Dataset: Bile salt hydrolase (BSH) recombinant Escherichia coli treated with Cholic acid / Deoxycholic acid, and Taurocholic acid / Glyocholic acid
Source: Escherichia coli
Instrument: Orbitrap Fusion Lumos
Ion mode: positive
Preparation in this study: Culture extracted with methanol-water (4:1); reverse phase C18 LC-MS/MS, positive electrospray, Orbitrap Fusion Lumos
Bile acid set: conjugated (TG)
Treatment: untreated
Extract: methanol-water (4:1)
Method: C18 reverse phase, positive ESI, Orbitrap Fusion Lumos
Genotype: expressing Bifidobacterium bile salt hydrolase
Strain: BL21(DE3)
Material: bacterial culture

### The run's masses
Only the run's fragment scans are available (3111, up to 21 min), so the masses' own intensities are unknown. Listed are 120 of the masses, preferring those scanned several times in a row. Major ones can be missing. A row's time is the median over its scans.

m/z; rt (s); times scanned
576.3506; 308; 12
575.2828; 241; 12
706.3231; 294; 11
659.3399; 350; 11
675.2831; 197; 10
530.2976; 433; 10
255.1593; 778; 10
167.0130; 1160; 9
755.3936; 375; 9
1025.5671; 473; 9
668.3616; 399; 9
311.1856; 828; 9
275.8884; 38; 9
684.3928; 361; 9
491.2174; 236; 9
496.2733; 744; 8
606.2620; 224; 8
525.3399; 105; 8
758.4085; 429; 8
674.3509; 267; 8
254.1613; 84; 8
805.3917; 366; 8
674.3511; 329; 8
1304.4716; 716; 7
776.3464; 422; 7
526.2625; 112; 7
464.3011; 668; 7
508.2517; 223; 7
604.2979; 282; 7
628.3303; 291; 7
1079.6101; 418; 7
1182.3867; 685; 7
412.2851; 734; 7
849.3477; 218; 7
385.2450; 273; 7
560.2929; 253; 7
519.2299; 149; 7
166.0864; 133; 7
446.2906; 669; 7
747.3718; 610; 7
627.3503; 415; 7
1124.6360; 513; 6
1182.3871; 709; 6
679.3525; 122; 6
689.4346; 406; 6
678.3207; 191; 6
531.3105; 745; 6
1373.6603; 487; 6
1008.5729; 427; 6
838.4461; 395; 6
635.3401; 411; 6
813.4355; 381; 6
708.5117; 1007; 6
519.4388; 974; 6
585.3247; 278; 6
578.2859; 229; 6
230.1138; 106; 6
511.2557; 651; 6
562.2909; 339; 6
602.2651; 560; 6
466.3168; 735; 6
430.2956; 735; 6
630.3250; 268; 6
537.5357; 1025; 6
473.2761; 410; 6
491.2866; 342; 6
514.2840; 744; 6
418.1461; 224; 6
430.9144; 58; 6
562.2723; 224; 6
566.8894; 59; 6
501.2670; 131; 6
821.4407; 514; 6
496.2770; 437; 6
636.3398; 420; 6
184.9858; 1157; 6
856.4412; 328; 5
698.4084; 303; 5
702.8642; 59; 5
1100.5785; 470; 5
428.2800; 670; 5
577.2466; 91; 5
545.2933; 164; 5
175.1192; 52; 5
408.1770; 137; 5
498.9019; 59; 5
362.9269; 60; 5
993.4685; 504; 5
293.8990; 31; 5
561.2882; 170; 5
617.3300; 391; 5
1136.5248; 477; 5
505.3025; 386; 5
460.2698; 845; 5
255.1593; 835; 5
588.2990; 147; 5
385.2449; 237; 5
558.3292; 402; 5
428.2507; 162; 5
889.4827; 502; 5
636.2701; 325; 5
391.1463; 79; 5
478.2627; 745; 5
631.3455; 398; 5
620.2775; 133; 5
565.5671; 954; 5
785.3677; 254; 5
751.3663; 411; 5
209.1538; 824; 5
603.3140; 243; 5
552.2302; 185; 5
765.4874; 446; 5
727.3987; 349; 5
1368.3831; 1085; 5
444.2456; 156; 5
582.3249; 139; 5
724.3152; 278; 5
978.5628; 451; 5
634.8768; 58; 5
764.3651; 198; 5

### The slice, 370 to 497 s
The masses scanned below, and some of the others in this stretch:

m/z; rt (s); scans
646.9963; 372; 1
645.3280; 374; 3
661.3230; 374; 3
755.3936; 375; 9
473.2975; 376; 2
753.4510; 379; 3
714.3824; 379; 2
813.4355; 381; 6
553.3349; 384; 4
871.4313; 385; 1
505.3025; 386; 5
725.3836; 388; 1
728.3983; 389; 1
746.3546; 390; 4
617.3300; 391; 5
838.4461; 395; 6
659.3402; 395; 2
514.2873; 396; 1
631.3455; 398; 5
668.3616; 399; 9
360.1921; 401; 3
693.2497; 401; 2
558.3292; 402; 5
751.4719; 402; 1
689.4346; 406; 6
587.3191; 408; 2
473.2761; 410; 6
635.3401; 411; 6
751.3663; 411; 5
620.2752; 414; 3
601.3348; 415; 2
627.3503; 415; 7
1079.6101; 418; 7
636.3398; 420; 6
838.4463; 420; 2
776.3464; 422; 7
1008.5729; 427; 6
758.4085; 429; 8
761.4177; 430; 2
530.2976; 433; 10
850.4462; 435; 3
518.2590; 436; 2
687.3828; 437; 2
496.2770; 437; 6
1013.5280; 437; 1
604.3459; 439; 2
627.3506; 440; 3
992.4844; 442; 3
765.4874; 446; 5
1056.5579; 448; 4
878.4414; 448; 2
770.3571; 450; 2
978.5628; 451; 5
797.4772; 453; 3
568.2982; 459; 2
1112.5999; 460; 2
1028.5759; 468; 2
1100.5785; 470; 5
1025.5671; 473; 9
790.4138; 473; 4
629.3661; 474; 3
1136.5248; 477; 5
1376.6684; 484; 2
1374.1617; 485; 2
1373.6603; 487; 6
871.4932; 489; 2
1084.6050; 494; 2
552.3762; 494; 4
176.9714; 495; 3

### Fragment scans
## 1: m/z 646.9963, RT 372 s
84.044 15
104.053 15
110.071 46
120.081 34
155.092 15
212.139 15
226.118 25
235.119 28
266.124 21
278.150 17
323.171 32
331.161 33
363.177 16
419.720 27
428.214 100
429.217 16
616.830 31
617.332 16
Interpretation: Low-mass fragments fit 155.092 C6H11N4O+, 120.081 C8H10N+, 110.071 C5H8N3+, 84.044 C4H6NO+. Commonly read as 120.081 (phenylalanine immonium), 110.071 (histidine immonium), 84.044 (glutamate or glutamine fragment), though other structures fit. No confident formula. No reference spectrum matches.

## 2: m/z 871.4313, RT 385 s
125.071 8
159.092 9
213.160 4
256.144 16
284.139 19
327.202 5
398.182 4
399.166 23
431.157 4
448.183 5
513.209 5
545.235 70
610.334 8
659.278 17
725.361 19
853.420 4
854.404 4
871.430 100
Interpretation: Likely formula C40H58N10O12 ([M+H]+, ion C40H59N10O12+).

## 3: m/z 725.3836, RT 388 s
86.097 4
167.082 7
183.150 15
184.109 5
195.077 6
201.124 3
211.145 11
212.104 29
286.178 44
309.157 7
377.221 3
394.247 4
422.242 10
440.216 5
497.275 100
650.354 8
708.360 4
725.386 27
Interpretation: Likely formula C32H52N8O11 ([M+H]+, ion C32H53N8O11+). Likely class: Polypeptides.

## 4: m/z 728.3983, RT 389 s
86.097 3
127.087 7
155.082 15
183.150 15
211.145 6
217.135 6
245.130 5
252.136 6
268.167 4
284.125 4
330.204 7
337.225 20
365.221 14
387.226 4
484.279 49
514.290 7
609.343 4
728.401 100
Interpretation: Likely formula C36H53N7O9 ([M+H]+, ion C36H54N7O9+).
Ranked candidates for C36H53N7O9 [M+H]+:
0.11 CCC(C)C(NC(=O)C1CCCN1C(=O)CNC(=O)C1CCCN1C(=O)C(Cc1ccccc1)NC(=O)C1CCCN1)C(=O)NC(C(=O)O)C(C)O (in silico)
0.89 something else

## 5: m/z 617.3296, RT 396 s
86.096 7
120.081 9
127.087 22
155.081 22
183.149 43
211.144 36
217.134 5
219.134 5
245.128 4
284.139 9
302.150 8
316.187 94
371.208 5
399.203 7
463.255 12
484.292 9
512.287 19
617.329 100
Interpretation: Fragment formulas: 316.187 C14H26N3O5+, 211.144 C11H19N2O2+, 183.149 C10H19N2O+, 127.087 C6H11N2O+. Likely formula C30H44N6O8 ([M+H]+, ion C30H45N6O8+). Likely class: Polypeptides.
Ranked candidates for C30H44N6O8 [M+H]+:
0.08 CC(C)CC(NC(=O)C1CCCN1C(=O)C(Cc1ccccc1)NC(=O)C1CCCN1C(=O)CN)C(=O)NC(CO)C(=O)O (in silico)
0.08 CCC(C)C(NC(=O)C1CCCN1C(=O)C(Cc1ccccc1)NC(=O)C1CCCN1C(=O)CN)C(=O)NC(CO)C(=O)O (in silico)
0.84 something else

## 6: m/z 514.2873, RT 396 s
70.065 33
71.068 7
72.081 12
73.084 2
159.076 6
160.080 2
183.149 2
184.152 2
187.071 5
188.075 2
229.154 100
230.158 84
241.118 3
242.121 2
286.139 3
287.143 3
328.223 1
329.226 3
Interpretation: The ion is C23H40N5O8+.

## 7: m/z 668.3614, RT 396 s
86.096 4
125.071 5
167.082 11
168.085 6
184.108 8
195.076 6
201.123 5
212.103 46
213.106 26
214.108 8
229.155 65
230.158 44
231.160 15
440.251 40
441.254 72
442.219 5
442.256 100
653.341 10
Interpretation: Peaks explained: 442.256 C22H32N7O3+, 440.251 C20H34N5O6+, 229.155 C11H21N2O3+, 212.103 C9H14N3O3+. Likely formula C30H49N7O10 ([M+H]+, ion C30H50N7O10+).

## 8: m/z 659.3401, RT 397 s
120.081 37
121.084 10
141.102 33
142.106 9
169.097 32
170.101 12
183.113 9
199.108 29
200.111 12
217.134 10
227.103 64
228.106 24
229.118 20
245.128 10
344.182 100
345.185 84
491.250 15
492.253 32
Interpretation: Likely formula C32H46N6O9 ([M+H]+, ion C32H47N6O9+).
Ranked candidates for C32H46N6O9 [M+H]+:
0.23 CC(N)C(=O)N1CCCC1C(=O)NC(Cc1ccccc1)C(=O)N1CCCC1C(=O)NC(CCC(=O)O)C(=O)NC(C(=O)O)C(C)C (in silico)
0.77 something else

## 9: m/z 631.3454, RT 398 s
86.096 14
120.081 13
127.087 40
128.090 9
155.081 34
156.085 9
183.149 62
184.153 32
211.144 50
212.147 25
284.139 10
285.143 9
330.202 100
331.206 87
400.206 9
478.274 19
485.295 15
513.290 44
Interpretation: Likely formula C31H46N6O8 ([M+H]+, ion C31H47N6O8+).

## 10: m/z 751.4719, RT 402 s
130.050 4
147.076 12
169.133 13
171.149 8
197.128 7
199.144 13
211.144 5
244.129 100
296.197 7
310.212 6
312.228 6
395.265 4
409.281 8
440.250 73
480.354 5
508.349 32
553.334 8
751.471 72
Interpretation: Likely formula C36H62N8O9 ([M+H]+, ion C36H63N8O9+).

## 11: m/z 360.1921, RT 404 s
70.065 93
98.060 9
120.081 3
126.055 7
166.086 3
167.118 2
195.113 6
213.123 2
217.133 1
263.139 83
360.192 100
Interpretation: The ion is C19H26N3O4+. Likely class: Polypeptides. Possibly formed in the source.

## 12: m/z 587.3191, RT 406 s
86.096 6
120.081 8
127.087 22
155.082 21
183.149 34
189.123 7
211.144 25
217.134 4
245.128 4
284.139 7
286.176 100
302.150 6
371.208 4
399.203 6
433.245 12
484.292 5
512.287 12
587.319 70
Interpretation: Likely formula C29H42N6O7 ([M+H]+, ion C29H43N6O7+).
Ranked candidates for C29H42N6O7 [M+H]+:
0.13 CC(C)CC(NC(=O)C1CCCN1C(=O)C(Cc1ccccc1)NC(=O)C1CCCN1C(=O)CN)C(=O)NCC(=O)O (in silico)
0.06 CCC(C)C(NC(=O)C1CCCN1C(=O)C(Cc1ccccc1)NC(=O)C1CCCN1C(=O)CN)C(=O)NCC(=O)O (in silico)
0.81 something else

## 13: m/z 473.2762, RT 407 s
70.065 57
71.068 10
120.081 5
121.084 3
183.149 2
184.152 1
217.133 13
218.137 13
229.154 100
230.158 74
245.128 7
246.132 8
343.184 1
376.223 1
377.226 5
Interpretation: Likely formula C25H36N4O5 ([M+H]+, ion C25H37N4O5+).
Ranked candidates for C25H36N4O5 [M+H]+:
0.07 CCC(C)C(NC(=O)C1CCCN1C(=O)C(Cc1ccccc1)NC(=O)C1CCCN1)C(=O)O (in silico)
0.06 CC(C)CC(NC(=O)C1CCCN1C(=O)C(Cc1ccccc1)NC(=O)C1CCCN1)C(=O)O (in silico)
0.87 something else

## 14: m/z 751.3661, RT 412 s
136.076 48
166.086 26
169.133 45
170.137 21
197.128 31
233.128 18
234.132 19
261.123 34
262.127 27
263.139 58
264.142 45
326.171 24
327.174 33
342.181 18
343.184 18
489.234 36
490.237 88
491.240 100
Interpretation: Likely formula C38H50N6O10 ([M+H]+, ion C38H51N6O10+).
Ranked candidates for C38H50N6O10 [M+H]+:
0.49 CC(C)C(NC(=O)C1CCCN1C(=O)C(N)Cc1ccc(O)cc1)C(=O)NC(CCC(=O)O)C(=O)N1CCCC1C(=O)NC(Cc1ccccc1)C(=O)O
0.03 CC(C)C(NC(=O)C(N)Cc1ccc(O)cc1)C(=O)N1CCCC1C(=O)NC(CCC(=O)O)C(=O)N1CCCC1C(=O)NC(Cc1ccccc1)C(=O)O
0.48 something else

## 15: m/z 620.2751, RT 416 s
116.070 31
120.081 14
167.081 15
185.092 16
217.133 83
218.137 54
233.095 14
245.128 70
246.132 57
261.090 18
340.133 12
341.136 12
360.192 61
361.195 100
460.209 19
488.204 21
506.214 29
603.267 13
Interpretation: Assigned ions: 488.204 C24H30N3O8+, 246.132 C15H20NS+, 245.128 C14H17N2O2+, 217.133 C13H17N2O+, 185.092 C8H13N2O3+, 116.070 C5H10NO2+. Likely formula C29H41N5O8S ([M+H]+, ion C29H42N5O8S+).
Ranked candidates for C29H41N5O8S [M+H]+:
0.22 CSCCC(NC(=O)C(N)CCC(=O)O)C(=O)N1CCCC1C(=O)NC(Cc1ccccc1)C(=O)N1CCCC1C(=O)O (in silico)
0.78 something else

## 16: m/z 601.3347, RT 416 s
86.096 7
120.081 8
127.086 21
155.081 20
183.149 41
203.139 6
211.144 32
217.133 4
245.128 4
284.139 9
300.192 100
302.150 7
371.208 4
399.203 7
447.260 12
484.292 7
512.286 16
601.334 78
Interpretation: Assigned ions: 300.192 C14H26N3O4+, 211.144 C11H19N2O2+, 183.149 C10H19N2O+, 127.086 C6H11N2O+. Likely formula C30H44N6O7 ([M+H]+, ion C30H45N6O7+).
Ranked candidates for C30H44N6O7 [M+H]+:
0.08 CC(C)CC(NC(=O)C1CCCN1C(=O)C(Cc1ccccc1)NC(=O)C1CCCN1C(=O)CN)C(=O)NC(C)C(=O)O (in silico)
0.04 CCC(C)C(NC(=O)C1CCCN1C(=O)C(Cc1ccccc1)NC(=O)C1CCCN1C(=O)CN)C(=O)NC(C)C(=O)O (in silico)
0.88 something else

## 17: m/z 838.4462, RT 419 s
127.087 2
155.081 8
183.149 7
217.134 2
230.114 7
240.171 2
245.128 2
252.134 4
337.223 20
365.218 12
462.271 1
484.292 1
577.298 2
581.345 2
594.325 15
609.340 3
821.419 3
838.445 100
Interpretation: Likely formula C41H59N9O10 ([M+H]+, ion C41H60N9O10+). Likely class: Peptidomimetics.
Ranked candidates for C41H59N9O10 [M+H]+:
0.52 CCC(C)C(NC(=O)C1CCCN1C(=O)CNC(=O)C1CCCN1C(=O)C(Cc1ccccc1)NC(=O)C1CCCN1)C(=O)N1CCCC1C(=O)NC(CC(N)=O)C(=O)O
0.05 CC(C)CC(NC(=O)C1CCCN1C(=O)CNC(=O)C1CCCN1C(=O)C(Cc1ccccc1)NC(=O)C1CCCN1)C(=O)N1CCCC1C(=O)NC(CC(N)=O)C(=O)O (in silico)
0.43 something else

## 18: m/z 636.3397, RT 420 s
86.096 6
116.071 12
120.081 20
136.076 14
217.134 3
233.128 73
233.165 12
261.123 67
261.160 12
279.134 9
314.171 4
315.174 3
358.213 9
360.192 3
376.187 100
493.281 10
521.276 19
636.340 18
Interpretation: Assigned product ions: 521.276 C29H37N4O5+, 376.187 C19H26N3O5+, 261.123 C14H17N2O3+, 233.128 C13H17N2O2+, 136.076 C8H10NO+, 120.081 C8H10N+. Likely formula C34H45N5O7 ([M+H]+, ion C34H46N5O7+).
Ranked candidates for C34H45N5O7 [M+H]+:
0.06 CC(C)CC(NC(=O)C(N)Cc1ccccc1)C(=O)N1CCCC1C(=O)NC(Cc1ccc(O)cc1)C(=O)N1CCCC1C(=O)O (in silico)
0.05 CCC(C)C(NC(=O)C(N)Cc1ccccc1)C(=O)N1CCCC1C(=O)NC(Cc1ccc(O)cc1)C(=O)N1CCCC1C(=O)O (in silico)
0.89 something else

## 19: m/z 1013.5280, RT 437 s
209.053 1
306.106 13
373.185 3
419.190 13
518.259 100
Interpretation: Best ion formula, uncertain: C46H74N10NaO14+.

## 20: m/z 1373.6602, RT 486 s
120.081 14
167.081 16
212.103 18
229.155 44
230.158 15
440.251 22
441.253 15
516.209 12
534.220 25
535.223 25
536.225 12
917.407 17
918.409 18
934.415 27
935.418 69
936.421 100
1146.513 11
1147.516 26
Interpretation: Low-mass fragments fit 167.081 C8H11N2O2+, 120.081 C8H10N+. No confident formula. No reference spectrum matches.

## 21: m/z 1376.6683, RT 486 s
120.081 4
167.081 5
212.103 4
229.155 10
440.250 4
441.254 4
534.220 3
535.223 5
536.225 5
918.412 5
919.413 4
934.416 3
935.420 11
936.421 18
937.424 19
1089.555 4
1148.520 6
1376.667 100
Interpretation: Low-mass fragments fit 167.081 C8H11N2O2+, 120.081 C8H10N+. Commonly read as 120.081 (phenylalanine immonium), though other structures fit. No confident formula. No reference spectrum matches.

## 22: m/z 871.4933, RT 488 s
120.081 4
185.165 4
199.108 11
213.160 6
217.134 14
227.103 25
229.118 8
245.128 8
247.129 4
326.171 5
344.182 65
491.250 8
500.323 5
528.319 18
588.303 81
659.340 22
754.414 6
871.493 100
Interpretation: Likely formula C43H66N8O11 ([M+H]+, ion C43H67N8O11+).

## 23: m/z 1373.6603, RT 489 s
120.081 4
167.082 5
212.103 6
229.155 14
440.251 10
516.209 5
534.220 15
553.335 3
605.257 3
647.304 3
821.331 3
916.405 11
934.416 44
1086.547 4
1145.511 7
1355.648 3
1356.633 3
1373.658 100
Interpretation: Low-mass fragments fit 167.082 C8H11N2O2+, 120.081 C8H10N+. No confident formula. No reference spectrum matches.

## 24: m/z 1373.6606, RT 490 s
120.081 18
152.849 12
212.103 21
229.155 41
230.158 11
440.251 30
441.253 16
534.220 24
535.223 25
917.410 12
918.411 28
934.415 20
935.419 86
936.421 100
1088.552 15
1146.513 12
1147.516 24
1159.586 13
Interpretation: Low-mass fragments fit 120.081 C8H10N+. Commonly read as 120.081 (phenylalanine immonium), though other structures fit. No confident formula. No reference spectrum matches.

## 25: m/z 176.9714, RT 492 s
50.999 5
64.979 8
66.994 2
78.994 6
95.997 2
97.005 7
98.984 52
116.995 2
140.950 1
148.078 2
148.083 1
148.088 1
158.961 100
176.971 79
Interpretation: Losses from the precursor: H2O to 158.961. Tentatively Medronic acid, O=P(O)(O)CP(=O)(O)O (CH6O6P2, [M+H]+).
Ranked candidates for CH6O6P2 [M+H]+:
0.65 Medronic acid, O=P(O)(O)CP(=O)(O)O
0.35 something else

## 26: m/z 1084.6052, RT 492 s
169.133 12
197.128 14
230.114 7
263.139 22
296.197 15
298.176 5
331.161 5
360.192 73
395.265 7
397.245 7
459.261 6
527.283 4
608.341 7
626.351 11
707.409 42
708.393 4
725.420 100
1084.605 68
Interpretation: Tentatively CC(C)C(NC(=O)C(NC(=O)C1CCCN1C(=O)C(NC(=O)C(CCC(N)=O)NC(=O)C(N)C(C)O)C(C)O)C(C)C)C(=O)NC(C(=O)N1CCCC1C(=O)N1CCCC1C(=O)NC(Cc1ccccc1)C(=O)O)C(C)C or a related isomer (C52H81N11O14, [M+H]+).
Ranked candidates for C52H81N11O14 [M+H]+:
0.15 CC(C)C(NC(=O)C(NC(=O)C1CCCN1C(=O)C(NC(=O)C(CCC(N)=O)NC(=O)C(N)C(C)O)C(C)O)C(C)C)C(=O)NC(C(=O)N1CCCC1C(=O)N1CCCC1C(=O)NC(Cc1ccccc1)C(=O)O)C(C)C
0.85 something else

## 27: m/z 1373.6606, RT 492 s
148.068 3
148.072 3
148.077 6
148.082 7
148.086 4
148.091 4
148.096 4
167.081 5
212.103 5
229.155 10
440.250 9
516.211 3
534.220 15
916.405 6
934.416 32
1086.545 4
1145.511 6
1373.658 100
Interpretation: Low-mass fragments fit 167.081 C8H11N2O2+. No confident formula. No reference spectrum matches.

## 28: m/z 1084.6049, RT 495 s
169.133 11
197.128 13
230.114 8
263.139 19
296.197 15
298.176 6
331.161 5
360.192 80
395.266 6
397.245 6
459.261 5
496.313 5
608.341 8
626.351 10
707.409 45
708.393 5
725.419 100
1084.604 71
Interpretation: Assigned product ions: 296.197 C15H26N3O3+, 263.139 C14H19N2O3+, 197.128 C10H17N2O2+. Tentatively CC(C)C(NC(=O)C(NC(=O)C1CCCN1C(=O)C(NC(=O)C(CCC(N)=O)NC(=O)C(N)C(C)O)C(C)O)C(C)C)C(=O)NC(C(=O)N1CCCC1C(=O)N1CCCC1C(=O)NC(Cc1ccccc1)C(=O)O)C(C)C or a related isomer (C52H81N11O14, [M+H]+).
Ranked candidates for C52H81N11O14 [M+H]+:
0.15 CC(C)C(NC(=O)C(NC(=O)C1CCCN1C(=O)C(NC(=O)C(CCC(N)=O)NC(=O)C(N)C(C)O)C(C)O)C(C)C)C(=O)NC(C(=O)N1CCCC1C(=O)N1CCCC1C(=O)NC(Cc1ccccc1)C(=O)O)C(C)C
0.85 something else

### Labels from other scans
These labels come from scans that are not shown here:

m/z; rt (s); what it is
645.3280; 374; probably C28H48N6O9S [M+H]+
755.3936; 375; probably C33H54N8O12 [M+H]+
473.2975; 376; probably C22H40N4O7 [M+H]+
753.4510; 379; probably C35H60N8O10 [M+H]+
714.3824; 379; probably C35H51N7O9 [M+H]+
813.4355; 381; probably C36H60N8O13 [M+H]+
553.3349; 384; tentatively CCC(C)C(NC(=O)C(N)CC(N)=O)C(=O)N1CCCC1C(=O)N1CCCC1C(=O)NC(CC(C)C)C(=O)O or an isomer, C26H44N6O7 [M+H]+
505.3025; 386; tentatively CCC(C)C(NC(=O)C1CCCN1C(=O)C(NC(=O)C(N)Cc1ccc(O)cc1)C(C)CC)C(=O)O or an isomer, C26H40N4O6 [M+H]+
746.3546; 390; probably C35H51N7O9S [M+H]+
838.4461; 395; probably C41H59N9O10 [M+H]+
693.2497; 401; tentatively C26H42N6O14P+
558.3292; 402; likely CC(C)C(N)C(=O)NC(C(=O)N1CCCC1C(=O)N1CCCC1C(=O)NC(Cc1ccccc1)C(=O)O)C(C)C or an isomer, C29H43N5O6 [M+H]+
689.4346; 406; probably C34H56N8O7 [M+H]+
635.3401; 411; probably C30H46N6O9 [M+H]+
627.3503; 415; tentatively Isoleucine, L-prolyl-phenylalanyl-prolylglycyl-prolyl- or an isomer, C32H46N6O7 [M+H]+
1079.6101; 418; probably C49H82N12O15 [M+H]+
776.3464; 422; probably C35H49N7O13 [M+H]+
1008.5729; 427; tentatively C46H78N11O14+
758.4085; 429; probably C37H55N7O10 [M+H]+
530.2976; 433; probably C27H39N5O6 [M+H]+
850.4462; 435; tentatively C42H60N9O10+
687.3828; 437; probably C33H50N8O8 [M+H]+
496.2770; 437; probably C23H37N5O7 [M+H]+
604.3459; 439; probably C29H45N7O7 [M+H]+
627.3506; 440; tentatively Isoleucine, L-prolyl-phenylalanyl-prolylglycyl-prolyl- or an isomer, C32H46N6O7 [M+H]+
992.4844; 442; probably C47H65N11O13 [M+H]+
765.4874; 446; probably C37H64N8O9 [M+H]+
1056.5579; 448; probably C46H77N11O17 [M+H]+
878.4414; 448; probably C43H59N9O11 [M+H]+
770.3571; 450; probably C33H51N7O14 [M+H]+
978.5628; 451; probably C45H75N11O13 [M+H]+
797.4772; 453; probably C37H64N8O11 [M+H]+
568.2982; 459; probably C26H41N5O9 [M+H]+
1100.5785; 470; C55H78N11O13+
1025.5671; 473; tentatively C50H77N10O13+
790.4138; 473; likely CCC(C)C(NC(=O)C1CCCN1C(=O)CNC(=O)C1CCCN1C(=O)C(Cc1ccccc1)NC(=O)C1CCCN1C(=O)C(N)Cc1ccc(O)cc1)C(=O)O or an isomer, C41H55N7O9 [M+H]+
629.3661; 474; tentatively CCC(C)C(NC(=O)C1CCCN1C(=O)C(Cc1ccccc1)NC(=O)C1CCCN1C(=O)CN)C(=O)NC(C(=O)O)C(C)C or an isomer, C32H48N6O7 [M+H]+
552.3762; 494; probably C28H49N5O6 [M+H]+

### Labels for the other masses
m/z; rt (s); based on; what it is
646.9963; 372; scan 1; no label
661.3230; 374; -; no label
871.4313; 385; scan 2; probably C40H58N10O12 [M+H]+
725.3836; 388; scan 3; probably C32H52N8O11 [M+H]+
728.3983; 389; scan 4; probably C36H53N7O9 [M+H]+
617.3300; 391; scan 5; probably C30H44N6O8 [M+H]+
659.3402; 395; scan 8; probably C32H46N6O9 [M+H]+
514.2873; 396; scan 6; C23H40N5O8+
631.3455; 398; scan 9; probably C31H46N6O8 [M+H]+
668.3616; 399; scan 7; probably C30H49N7O10 [M+H]+
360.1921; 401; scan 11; C19H26N3O4+
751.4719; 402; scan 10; probably C36H62N8O9 [M+H]+
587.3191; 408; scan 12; probably C29H42N6O7 [M+H]+
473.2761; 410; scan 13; probably C25H36N4O5 [M+H]+
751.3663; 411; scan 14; probably C38H50N6O10 [M+H]+
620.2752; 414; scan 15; probably C29H41N5O8S [M+H]+
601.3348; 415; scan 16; probably C30H44N6O7 [M+H]+
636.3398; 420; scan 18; probably C34H45N5O7 [M+H]+
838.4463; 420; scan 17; probably C41H59N9O10 [M+H]+
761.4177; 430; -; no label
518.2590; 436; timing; probably [M+Na]+ of the molecule that gives 496.2770 (C23H37N5O7)
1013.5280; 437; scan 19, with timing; probably [2M+Na]+ of the molecule that gives 496.2770 (C23H37N5O7)
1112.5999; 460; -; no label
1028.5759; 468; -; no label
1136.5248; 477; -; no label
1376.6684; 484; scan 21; no label
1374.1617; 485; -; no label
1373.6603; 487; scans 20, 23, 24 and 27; no label
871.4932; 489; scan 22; probably C43H66N8O11 [M+H]+
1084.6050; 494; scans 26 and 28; tentatively CC(C)C(NC(=O)C(NC(=O)C1CCCN1C(=O)C(NC(=O)C(CCC(N)=O)NC(=O)C(N)C(C)O)C(C)O)C(C)C)C(=O)NC(C(=O)N1CCCC1C(=O)N1CCCC1C(=O)NC(Cc1ccccc1)C(=O)O)C(C)C or an isomer, C52H81N11O14 [M+H]+
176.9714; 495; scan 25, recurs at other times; tentatively Medronic acid, CH6O6P2 [M+H]+ (perhaps background, or a peak's tail)

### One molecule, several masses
- At 437 s, 3 masses probably come from one molecule, C23H37N5O7: 496.2770 [M+H]+, 518.2590 [M+Na]+ and 1013.5280 [2M+Na]+.